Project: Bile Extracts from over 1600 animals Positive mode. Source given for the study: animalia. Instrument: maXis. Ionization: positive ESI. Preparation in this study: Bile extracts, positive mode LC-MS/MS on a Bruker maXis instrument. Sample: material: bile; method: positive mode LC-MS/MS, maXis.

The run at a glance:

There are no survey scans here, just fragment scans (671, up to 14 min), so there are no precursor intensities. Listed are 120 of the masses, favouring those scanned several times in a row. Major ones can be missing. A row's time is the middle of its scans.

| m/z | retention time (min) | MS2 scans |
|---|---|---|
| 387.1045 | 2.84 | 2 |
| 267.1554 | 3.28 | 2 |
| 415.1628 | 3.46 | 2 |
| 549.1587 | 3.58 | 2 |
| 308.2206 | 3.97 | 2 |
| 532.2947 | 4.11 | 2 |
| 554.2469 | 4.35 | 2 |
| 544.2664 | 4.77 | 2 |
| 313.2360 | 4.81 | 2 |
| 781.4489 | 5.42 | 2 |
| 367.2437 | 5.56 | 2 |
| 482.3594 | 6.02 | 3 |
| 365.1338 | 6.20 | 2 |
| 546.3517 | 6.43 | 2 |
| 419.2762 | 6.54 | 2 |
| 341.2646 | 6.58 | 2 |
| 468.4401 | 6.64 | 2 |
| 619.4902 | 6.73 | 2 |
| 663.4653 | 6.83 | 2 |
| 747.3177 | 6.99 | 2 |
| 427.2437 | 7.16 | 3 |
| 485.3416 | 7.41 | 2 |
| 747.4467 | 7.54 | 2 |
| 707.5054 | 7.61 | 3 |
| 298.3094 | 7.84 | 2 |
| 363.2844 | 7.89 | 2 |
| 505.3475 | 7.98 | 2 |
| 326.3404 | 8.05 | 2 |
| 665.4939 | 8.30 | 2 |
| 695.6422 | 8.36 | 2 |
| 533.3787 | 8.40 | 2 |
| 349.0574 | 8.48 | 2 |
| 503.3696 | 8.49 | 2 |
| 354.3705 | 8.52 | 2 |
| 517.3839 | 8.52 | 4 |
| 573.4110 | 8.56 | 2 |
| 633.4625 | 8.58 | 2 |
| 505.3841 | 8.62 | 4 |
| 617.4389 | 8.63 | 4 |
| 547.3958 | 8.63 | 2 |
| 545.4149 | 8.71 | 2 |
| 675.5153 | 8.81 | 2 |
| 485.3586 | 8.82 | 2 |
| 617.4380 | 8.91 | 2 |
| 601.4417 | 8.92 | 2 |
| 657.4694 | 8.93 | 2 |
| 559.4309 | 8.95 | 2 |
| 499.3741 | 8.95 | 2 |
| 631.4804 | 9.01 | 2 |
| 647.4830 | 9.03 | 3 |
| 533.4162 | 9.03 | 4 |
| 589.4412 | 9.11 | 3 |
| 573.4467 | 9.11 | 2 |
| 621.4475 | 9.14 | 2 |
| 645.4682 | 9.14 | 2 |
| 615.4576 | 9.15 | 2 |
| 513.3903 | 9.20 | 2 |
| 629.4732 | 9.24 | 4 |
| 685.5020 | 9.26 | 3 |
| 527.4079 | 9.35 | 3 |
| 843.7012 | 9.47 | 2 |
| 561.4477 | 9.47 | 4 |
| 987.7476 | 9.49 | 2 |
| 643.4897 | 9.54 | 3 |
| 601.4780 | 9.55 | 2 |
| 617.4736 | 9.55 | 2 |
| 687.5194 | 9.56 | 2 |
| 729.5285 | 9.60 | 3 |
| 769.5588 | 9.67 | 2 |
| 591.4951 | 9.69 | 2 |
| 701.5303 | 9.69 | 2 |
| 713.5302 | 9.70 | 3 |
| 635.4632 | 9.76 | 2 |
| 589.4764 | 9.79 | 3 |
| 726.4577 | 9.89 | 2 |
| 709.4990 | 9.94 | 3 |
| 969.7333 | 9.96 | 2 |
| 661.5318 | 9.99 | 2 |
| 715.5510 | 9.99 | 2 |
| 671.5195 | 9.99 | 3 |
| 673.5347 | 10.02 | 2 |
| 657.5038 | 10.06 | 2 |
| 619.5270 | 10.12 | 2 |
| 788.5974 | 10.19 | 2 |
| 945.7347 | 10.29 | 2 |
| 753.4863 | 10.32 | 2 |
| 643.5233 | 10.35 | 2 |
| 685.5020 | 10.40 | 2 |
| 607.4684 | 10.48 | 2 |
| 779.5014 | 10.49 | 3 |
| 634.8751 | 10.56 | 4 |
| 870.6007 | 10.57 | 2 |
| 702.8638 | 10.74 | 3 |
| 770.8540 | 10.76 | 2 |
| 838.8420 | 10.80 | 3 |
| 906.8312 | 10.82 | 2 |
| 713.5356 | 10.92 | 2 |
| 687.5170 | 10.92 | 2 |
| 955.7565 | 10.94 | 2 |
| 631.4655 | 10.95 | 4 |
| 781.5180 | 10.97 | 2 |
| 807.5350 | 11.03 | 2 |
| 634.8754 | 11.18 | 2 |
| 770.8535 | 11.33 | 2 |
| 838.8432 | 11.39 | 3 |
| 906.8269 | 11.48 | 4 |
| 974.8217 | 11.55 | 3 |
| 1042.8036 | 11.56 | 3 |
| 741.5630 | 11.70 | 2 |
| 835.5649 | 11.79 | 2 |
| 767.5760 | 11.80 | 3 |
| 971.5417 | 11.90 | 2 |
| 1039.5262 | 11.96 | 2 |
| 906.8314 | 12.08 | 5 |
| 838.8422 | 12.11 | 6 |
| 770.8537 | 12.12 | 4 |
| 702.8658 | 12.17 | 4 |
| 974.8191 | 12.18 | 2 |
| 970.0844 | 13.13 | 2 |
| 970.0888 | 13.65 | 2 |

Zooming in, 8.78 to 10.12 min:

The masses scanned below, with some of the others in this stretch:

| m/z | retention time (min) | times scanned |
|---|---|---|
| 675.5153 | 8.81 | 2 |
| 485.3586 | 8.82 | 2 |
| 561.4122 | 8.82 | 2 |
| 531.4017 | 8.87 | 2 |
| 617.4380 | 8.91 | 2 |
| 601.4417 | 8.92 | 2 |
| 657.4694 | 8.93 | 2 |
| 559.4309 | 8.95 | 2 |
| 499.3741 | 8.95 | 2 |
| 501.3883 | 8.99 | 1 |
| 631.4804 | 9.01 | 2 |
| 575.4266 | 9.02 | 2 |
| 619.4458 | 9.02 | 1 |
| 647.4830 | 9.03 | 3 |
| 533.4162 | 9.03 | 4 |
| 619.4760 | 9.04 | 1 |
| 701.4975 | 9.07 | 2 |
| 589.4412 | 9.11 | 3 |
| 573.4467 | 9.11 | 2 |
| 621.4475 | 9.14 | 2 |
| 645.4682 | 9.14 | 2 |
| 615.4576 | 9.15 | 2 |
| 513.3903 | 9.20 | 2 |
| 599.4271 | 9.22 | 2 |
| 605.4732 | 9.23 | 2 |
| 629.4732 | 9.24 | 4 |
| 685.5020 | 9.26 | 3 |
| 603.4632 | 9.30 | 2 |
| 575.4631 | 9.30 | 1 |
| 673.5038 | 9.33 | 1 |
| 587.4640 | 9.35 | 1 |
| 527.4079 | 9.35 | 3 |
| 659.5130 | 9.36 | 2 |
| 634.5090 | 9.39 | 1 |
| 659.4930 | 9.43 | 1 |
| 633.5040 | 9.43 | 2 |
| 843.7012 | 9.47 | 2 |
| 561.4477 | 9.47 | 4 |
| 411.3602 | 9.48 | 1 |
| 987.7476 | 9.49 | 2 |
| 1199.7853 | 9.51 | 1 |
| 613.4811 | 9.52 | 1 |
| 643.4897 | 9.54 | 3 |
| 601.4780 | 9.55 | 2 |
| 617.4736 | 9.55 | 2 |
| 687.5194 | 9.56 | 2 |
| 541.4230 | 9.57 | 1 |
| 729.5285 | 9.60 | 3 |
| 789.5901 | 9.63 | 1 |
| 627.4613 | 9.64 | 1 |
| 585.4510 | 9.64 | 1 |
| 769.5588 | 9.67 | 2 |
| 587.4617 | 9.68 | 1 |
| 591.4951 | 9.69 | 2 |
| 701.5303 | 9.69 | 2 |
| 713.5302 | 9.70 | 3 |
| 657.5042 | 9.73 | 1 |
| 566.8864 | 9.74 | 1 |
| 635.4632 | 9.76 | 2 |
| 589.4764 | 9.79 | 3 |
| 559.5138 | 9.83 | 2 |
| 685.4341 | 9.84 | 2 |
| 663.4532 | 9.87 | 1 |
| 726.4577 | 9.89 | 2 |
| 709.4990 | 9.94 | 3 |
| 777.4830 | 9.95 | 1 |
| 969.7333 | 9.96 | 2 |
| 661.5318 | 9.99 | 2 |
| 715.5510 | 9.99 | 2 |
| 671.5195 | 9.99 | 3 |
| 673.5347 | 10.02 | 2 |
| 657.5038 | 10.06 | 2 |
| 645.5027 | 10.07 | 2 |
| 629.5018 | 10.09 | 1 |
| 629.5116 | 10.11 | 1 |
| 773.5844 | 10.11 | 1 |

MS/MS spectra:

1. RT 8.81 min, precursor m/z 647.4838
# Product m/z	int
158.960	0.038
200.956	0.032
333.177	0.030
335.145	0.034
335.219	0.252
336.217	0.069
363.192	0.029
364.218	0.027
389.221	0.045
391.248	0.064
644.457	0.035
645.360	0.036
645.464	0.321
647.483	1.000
Ion formula probably C37H68NaO7+. This scan alone may not settle the call.

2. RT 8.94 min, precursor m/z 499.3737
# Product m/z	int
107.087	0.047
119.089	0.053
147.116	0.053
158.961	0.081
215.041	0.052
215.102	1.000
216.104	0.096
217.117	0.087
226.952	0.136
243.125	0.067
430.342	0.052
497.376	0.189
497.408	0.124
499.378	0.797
Ion formula probably C27H51N2O6+.
Fragment ions: m/z 499.378 precursor; m/z 217.117 C9H17N2O4+; m/z 215.102 C9H15N2O4+; m/z 147.116 C11H15+; m/z 107.087 C8H11+

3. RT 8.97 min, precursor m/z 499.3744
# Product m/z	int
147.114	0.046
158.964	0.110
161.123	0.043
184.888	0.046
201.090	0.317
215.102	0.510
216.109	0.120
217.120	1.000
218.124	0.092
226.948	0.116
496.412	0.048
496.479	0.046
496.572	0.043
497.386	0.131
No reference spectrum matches. Candidate ion formulas, none certain: C27H51N2O6+, score 0.09.

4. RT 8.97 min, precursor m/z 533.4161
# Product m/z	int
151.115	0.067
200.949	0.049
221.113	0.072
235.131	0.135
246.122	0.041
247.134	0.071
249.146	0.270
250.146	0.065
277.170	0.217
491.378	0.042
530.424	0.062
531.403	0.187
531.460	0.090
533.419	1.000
Ion formula probably C31H58NaO5+. This scan alone may not settle the call.

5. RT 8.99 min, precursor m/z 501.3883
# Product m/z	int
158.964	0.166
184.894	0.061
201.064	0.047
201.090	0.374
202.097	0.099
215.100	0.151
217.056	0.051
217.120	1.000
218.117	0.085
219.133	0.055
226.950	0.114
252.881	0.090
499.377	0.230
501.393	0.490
Ion formula probably C30H54NaO4+. This scan alone may not settle the call.

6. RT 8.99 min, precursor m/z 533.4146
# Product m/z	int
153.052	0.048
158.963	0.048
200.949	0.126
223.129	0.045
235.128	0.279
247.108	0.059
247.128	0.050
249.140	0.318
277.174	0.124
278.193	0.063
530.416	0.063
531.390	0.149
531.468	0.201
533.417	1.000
Ion formula probably C31H58NaO5+. This scan alone may not settle the call.

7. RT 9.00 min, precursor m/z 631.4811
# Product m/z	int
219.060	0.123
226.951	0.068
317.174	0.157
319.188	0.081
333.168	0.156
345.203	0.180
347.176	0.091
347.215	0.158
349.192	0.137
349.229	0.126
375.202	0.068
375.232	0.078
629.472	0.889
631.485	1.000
Ion formula probably C37H66NaO6+.

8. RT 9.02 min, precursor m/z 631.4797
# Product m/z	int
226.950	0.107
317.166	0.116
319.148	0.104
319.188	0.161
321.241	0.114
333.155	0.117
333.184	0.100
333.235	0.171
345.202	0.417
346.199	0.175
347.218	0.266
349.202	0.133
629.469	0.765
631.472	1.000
Ion formula probably C37H66NaO6+.

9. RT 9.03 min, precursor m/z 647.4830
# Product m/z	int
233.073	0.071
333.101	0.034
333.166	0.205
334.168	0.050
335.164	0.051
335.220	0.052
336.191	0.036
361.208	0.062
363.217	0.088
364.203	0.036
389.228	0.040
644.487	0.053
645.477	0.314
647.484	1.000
Ion formula probably C37H68NaO7+. Another ion of the same compound would help confirm this.

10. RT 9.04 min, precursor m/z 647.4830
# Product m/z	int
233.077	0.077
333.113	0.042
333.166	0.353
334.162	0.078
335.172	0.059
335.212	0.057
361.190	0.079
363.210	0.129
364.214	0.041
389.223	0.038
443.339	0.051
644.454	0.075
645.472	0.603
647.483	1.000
Ion formula probably C37H68NaO7+. Another ion of the same compound would help confirm this.

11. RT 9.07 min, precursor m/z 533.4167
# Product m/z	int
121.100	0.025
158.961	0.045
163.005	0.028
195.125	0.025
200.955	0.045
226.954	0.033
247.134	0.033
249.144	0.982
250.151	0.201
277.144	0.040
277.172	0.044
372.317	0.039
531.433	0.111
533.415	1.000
Ion formula probably C31H58NaO5+.
Fragment ions: m/z 533.415 precursor; m/z 249.144 C13H22NaO3+

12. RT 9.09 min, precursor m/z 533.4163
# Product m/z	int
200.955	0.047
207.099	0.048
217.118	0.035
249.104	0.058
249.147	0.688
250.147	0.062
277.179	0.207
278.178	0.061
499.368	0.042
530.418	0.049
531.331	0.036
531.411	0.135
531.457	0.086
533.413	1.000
Ion formula probably C31H58NaO5+. This scan alone may not settle the call.
Fragment ions: m/z 533.413 precursor; m/z 217.118 C12H18NaO2+; m/z 207.099 C10H16NaO3+

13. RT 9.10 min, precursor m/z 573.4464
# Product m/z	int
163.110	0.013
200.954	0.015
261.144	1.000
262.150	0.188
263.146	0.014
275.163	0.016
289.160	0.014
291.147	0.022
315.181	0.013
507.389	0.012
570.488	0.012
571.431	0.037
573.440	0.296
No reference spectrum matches. Candidate ion formulas, none certain: C31H61N2O7+, score 0.25.

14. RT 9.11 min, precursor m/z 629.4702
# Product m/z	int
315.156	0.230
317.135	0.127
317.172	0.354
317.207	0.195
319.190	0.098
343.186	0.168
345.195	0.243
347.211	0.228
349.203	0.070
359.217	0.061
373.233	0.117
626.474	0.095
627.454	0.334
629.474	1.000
Ion formula probably C37H66NaO6+.
Fragment ions: m/z 629.474 precursor; m/z 373.233 C21H34NaO4+; m/z 359.217 C20H32NaO4+; m/z 349.203 C20H29O5+; m/z 343.186 C19H28NaO4+; m/z 317.207 C18H30NaO3+

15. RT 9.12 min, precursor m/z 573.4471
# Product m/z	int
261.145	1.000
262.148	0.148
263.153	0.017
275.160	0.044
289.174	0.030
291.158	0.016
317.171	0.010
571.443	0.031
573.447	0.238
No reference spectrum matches. Candidate ion formulas, none certain: C31H61N2O7+, score 0.29.

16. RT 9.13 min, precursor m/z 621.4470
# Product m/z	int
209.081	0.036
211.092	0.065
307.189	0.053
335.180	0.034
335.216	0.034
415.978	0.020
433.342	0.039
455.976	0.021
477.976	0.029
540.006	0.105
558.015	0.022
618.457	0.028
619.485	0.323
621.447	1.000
Ion formula probably C38H62NaO5+. Another ion of the same compound would help confirm this.

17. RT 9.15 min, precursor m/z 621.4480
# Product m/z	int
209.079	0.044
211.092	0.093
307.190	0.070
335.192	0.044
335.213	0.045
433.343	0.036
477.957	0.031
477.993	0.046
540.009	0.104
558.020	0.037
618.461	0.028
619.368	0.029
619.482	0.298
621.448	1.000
Ion formula probably C38H62NaO5+. Another ion of the same compound would help confirm this.

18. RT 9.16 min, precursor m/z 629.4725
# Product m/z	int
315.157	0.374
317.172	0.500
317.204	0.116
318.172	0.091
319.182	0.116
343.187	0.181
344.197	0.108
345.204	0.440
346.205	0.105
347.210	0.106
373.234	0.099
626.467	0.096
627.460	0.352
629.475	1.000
The ion is C37H66NaO6+. This scan alone may not settle the call.

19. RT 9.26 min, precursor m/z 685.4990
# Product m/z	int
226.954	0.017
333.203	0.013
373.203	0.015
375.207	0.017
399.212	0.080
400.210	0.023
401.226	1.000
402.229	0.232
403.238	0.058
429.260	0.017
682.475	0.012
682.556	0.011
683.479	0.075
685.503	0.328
Ion formula probably C40H70NaO7+.
Fragment ions: m/z 685.503 precursor; m/z 401.226 C22H34NaO5+; m/z 399.212 C22H32NaO5+

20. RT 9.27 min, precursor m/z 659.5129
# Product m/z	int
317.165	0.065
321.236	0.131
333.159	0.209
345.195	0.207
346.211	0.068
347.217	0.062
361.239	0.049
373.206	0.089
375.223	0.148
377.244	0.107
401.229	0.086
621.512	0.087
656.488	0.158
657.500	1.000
Ion formula probably C39H70NaO6+. The selected precursor is its M+2 isotope peak.

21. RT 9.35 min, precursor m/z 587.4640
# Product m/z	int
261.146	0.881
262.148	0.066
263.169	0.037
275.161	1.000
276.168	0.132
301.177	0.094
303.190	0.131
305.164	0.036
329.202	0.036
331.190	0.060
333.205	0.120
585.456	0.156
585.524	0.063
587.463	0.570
Ion formula probably C35H64NaO5+.
Fragment ions: m/z 587.463 precursor; m/z 333.205 C18H30NaO4+; m/z 331.190 C18H28NaO4+; m/z 303.190 C17H28NaO3+
Structure candidates for C35H64O5 [M+Na]+, most likely first: CCCCCCCCCCCCCCCCC(O)C1CCC(C(O)CCCCCCCCC2=CC(C)OC2=O)O1 0.08; CCCCCCCCCCCCCCCCCCC(O)C1CCC(C(O)CCCCCCC2=CC(C)OC2=O)O1 0.07; CCCCCCCCCCCC(O)C1CCC(C(O)CCCCCCCCCCCCCC2=CC(C)OC2=O)O1 0.04; CCCCCCCCCCCCCC(O)C1CCC(C(O)CCCCCCCCCCCC2=CC(C)OC2=O)O1 0.04; something else 0.77

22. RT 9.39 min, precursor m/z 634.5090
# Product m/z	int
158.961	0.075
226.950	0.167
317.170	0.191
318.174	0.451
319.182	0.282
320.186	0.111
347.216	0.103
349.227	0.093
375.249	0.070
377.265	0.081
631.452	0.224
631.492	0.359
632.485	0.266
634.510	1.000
Ion formula probably C34H69N2O8+. The selected precursor is its M+1 isotope peak.

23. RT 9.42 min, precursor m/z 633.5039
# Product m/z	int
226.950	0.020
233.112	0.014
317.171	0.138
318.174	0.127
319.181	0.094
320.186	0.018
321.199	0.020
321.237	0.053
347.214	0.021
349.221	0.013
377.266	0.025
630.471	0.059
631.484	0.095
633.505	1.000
Ion formula probably C34H69N2O8+. This scan alone may not settle the call.

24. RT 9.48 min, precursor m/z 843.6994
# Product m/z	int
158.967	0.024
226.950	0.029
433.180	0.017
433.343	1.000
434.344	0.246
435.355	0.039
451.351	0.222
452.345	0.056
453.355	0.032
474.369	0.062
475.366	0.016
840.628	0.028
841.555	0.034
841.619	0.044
Ion formula probably C58H92NaO2+.
Fragment ions: m/z 451.351 C29H48NaO2+

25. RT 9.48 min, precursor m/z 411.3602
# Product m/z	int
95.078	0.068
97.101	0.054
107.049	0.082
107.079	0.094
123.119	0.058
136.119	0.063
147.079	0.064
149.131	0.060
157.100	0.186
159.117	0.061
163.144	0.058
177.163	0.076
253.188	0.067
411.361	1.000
Ion formula probably C29H47O+. This scan alone may not settle the call.

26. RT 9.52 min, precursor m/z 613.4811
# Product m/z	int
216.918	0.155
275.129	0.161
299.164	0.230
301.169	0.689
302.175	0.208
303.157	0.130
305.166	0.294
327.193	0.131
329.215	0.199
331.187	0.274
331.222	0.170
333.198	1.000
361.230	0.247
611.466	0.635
Ion formula probably C37H66NaO5+. This scan alone may not settle the call.

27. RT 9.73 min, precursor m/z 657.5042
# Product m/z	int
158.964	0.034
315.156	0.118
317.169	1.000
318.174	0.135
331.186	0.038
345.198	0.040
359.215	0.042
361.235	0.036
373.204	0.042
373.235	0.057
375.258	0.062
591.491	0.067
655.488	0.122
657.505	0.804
Ion formula probably C39H70NaO6+. The call may need more than this one scan.
Fragment ions: m/z 657.505 precursor; m/z 591.491 C35H68NaO5+; m/z 373.235 C21H34NaO4+; m/z 359.215 C20H32NaO4+; m/z 317.169 C17H26NaO4+

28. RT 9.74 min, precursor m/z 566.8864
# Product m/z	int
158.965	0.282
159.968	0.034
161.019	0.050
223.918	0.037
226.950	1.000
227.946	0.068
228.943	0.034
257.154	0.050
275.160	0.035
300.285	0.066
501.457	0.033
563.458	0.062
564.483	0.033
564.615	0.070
Likely salt cluster ion.

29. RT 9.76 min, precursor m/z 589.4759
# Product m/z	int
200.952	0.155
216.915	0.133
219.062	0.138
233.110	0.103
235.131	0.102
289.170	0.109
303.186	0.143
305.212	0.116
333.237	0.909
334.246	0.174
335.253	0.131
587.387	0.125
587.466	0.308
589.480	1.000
C35H66NaO5+; most likely C35H66O5 as [M+Na]+. No structure assigned. This scan alone may not settle the call.
Fragment ions: m/z 589.480 precursor; m/z 335.253 C19H36NaO3+; m/z 333.237 C19H34NaO3+; m/z 305.212 C19H29O3+

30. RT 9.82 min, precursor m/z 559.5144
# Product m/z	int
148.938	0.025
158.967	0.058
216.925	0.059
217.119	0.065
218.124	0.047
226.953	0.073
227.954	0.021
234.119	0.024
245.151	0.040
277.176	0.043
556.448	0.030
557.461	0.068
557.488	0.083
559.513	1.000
Likely inorganic or metal-containing ion. This scan alone may not settle the call.

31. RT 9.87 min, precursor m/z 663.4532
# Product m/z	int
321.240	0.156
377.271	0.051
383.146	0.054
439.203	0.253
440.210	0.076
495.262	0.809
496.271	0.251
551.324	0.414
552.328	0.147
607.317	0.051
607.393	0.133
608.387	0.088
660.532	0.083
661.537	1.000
The ion is C42H64O4P+. Likely class: Organic phosphoric acids and derivatives.
Fragment ions: m/z 607.393 C38H56O4P+; m/z 551.324 C34H48O4P+; m/z 495.262 C30H40O4P+; m/z 439.203 C26H32O4P+

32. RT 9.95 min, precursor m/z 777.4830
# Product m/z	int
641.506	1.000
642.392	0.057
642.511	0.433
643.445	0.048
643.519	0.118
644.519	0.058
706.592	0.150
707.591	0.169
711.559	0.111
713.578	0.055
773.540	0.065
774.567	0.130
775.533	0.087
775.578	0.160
Ion formula probably C42H75KO8P+. Another ion of the same compound would help confirm this.

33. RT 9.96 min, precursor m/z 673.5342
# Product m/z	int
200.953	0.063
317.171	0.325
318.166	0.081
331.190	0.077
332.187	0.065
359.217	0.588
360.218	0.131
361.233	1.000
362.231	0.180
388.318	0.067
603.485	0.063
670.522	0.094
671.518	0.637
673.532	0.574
Ion formula probably C40H74NaO6+. This scan alone may not settle the call.
Fragment ions: m/z 673.532 precursor; m/z 359.217 C20H32NaO4+; m/z 317.171 C17H26NaO4+

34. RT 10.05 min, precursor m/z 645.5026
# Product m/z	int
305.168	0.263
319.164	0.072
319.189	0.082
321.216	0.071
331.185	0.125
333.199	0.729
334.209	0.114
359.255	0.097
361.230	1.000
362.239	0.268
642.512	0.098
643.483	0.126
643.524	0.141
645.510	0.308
Ion formula probably C38H70NaO6+. Another ion of the same compound would help confirm this. Much of the strong signal is not assigned to this ion.

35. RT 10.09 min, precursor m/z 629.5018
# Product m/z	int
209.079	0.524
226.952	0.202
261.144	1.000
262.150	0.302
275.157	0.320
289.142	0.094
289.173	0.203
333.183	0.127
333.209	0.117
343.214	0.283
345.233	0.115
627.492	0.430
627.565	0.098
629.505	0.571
Ion formula probably C38H68NaO5+. The selected precursor is its M+2 isotope peak.

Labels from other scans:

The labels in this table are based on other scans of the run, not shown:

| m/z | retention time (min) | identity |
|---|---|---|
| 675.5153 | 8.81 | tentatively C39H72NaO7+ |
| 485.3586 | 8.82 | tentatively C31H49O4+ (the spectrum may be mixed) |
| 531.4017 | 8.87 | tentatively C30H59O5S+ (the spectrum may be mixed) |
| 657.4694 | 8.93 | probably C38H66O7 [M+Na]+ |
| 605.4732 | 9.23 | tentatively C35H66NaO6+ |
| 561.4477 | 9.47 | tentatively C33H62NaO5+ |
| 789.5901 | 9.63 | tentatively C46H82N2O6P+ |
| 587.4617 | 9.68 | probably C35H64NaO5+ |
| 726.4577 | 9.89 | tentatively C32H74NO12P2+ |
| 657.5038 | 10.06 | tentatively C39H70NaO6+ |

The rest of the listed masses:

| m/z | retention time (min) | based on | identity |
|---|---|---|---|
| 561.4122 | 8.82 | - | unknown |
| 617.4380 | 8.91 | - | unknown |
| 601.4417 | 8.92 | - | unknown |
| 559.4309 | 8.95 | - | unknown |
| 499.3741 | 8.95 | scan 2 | tentatively C27H51N2O6+ |
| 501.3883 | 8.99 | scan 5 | tentatively C30H54NaO4+ |
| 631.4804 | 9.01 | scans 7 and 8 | perhaps an isotope peak of C37H66NaO6+ |
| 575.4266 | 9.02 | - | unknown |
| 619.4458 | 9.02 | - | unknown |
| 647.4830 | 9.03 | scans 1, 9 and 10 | tentatively C37H68NaO7+ |
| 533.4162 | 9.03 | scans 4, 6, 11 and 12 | tentatively C31H58NaO5+ |
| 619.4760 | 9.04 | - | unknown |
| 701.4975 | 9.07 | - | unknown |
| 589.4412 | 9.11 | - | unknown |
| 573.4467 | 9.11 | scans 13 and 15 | unknown |
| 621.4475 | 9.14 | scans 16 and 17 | tentatively C38H62NaO5+ |
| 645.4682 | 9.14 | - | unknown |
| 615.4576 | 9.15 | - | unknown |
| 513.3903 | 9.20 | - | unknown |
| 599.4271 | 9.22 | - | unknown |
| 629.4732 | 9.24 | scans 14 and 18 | tentatively C37H66NaO6+, in a PEG-type series, so probably a contaminant |
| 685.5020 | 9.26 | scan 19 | tentatively C40H70NaO7+ |
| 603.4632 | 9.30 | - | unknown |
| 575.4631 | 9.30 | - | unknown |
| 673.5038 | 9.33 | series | likely a PEG-type polymer or detergent, one of a series with steps of C2H4O |
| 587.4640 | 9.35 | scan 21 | tentatively C35H64NaO5+ |
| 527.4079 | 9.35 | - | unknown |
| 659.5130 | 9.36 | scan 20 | perhaps an isotope peak of C39H70NaO6+ |
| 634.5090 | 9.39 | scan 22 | perhaps an isotope peak of C34H69N2O8+ |
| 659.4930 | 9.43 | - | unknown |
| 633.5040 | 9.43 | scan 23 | tentatively C34H69N2O8+ |
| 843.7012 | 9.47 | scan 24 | tentatively C58H92NaO2+ |
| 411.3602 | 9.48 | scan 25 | tentatively C29H47O+ |
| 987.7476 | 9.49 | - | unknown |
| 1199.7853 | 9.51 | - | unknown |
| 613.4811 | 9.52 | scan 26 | tentatively C37H66NaO5+ |
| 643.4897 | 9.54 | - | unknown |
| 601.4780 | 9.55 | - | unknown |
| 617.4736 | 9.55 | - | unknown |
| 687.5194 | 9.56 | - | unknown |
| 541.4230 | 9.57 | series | likely a PEG-type polymer or detergent, one of a series with steps of C2H4O |
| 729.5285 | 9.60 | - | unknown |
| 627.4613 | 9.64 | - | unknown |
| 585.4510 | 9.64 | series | likely a PEG-type polymer or detergent, one of a series with steps of C2H4O |
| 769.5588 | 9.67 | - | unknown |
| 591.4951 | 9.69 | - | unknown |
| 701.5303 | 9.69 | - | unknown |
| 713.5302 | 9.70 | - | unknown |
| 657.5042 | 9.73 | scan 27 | tentatively C39H70NaO6+ |
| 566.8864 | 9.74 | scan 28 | probably a salt cluster ion |
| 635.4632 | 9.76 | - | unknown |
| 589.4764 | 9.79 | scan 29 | probably C35H66O5 [M+Na]+ |
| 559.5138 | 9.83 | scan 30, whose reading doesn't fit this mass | unknown |
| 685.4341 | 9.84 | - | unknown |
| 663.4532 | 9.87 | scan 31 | C42H64O4P+ |
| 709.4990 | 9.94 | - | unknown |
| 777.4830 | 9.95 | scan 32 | tentatively C42H75KO8P+ |
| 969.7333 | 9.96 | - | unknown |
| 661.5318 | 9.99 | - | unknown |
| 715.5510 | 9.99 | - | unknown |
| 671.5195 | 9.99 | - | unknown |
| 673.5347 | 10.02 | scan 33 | tentatively C40H74NaO6+ |
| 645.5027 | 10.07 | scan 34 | tentatively C38H70NaO6+ (the spectrum may be mixed) |
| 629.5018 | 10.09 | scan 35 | perhaps an isotope peak of C38H68NaO5+ |
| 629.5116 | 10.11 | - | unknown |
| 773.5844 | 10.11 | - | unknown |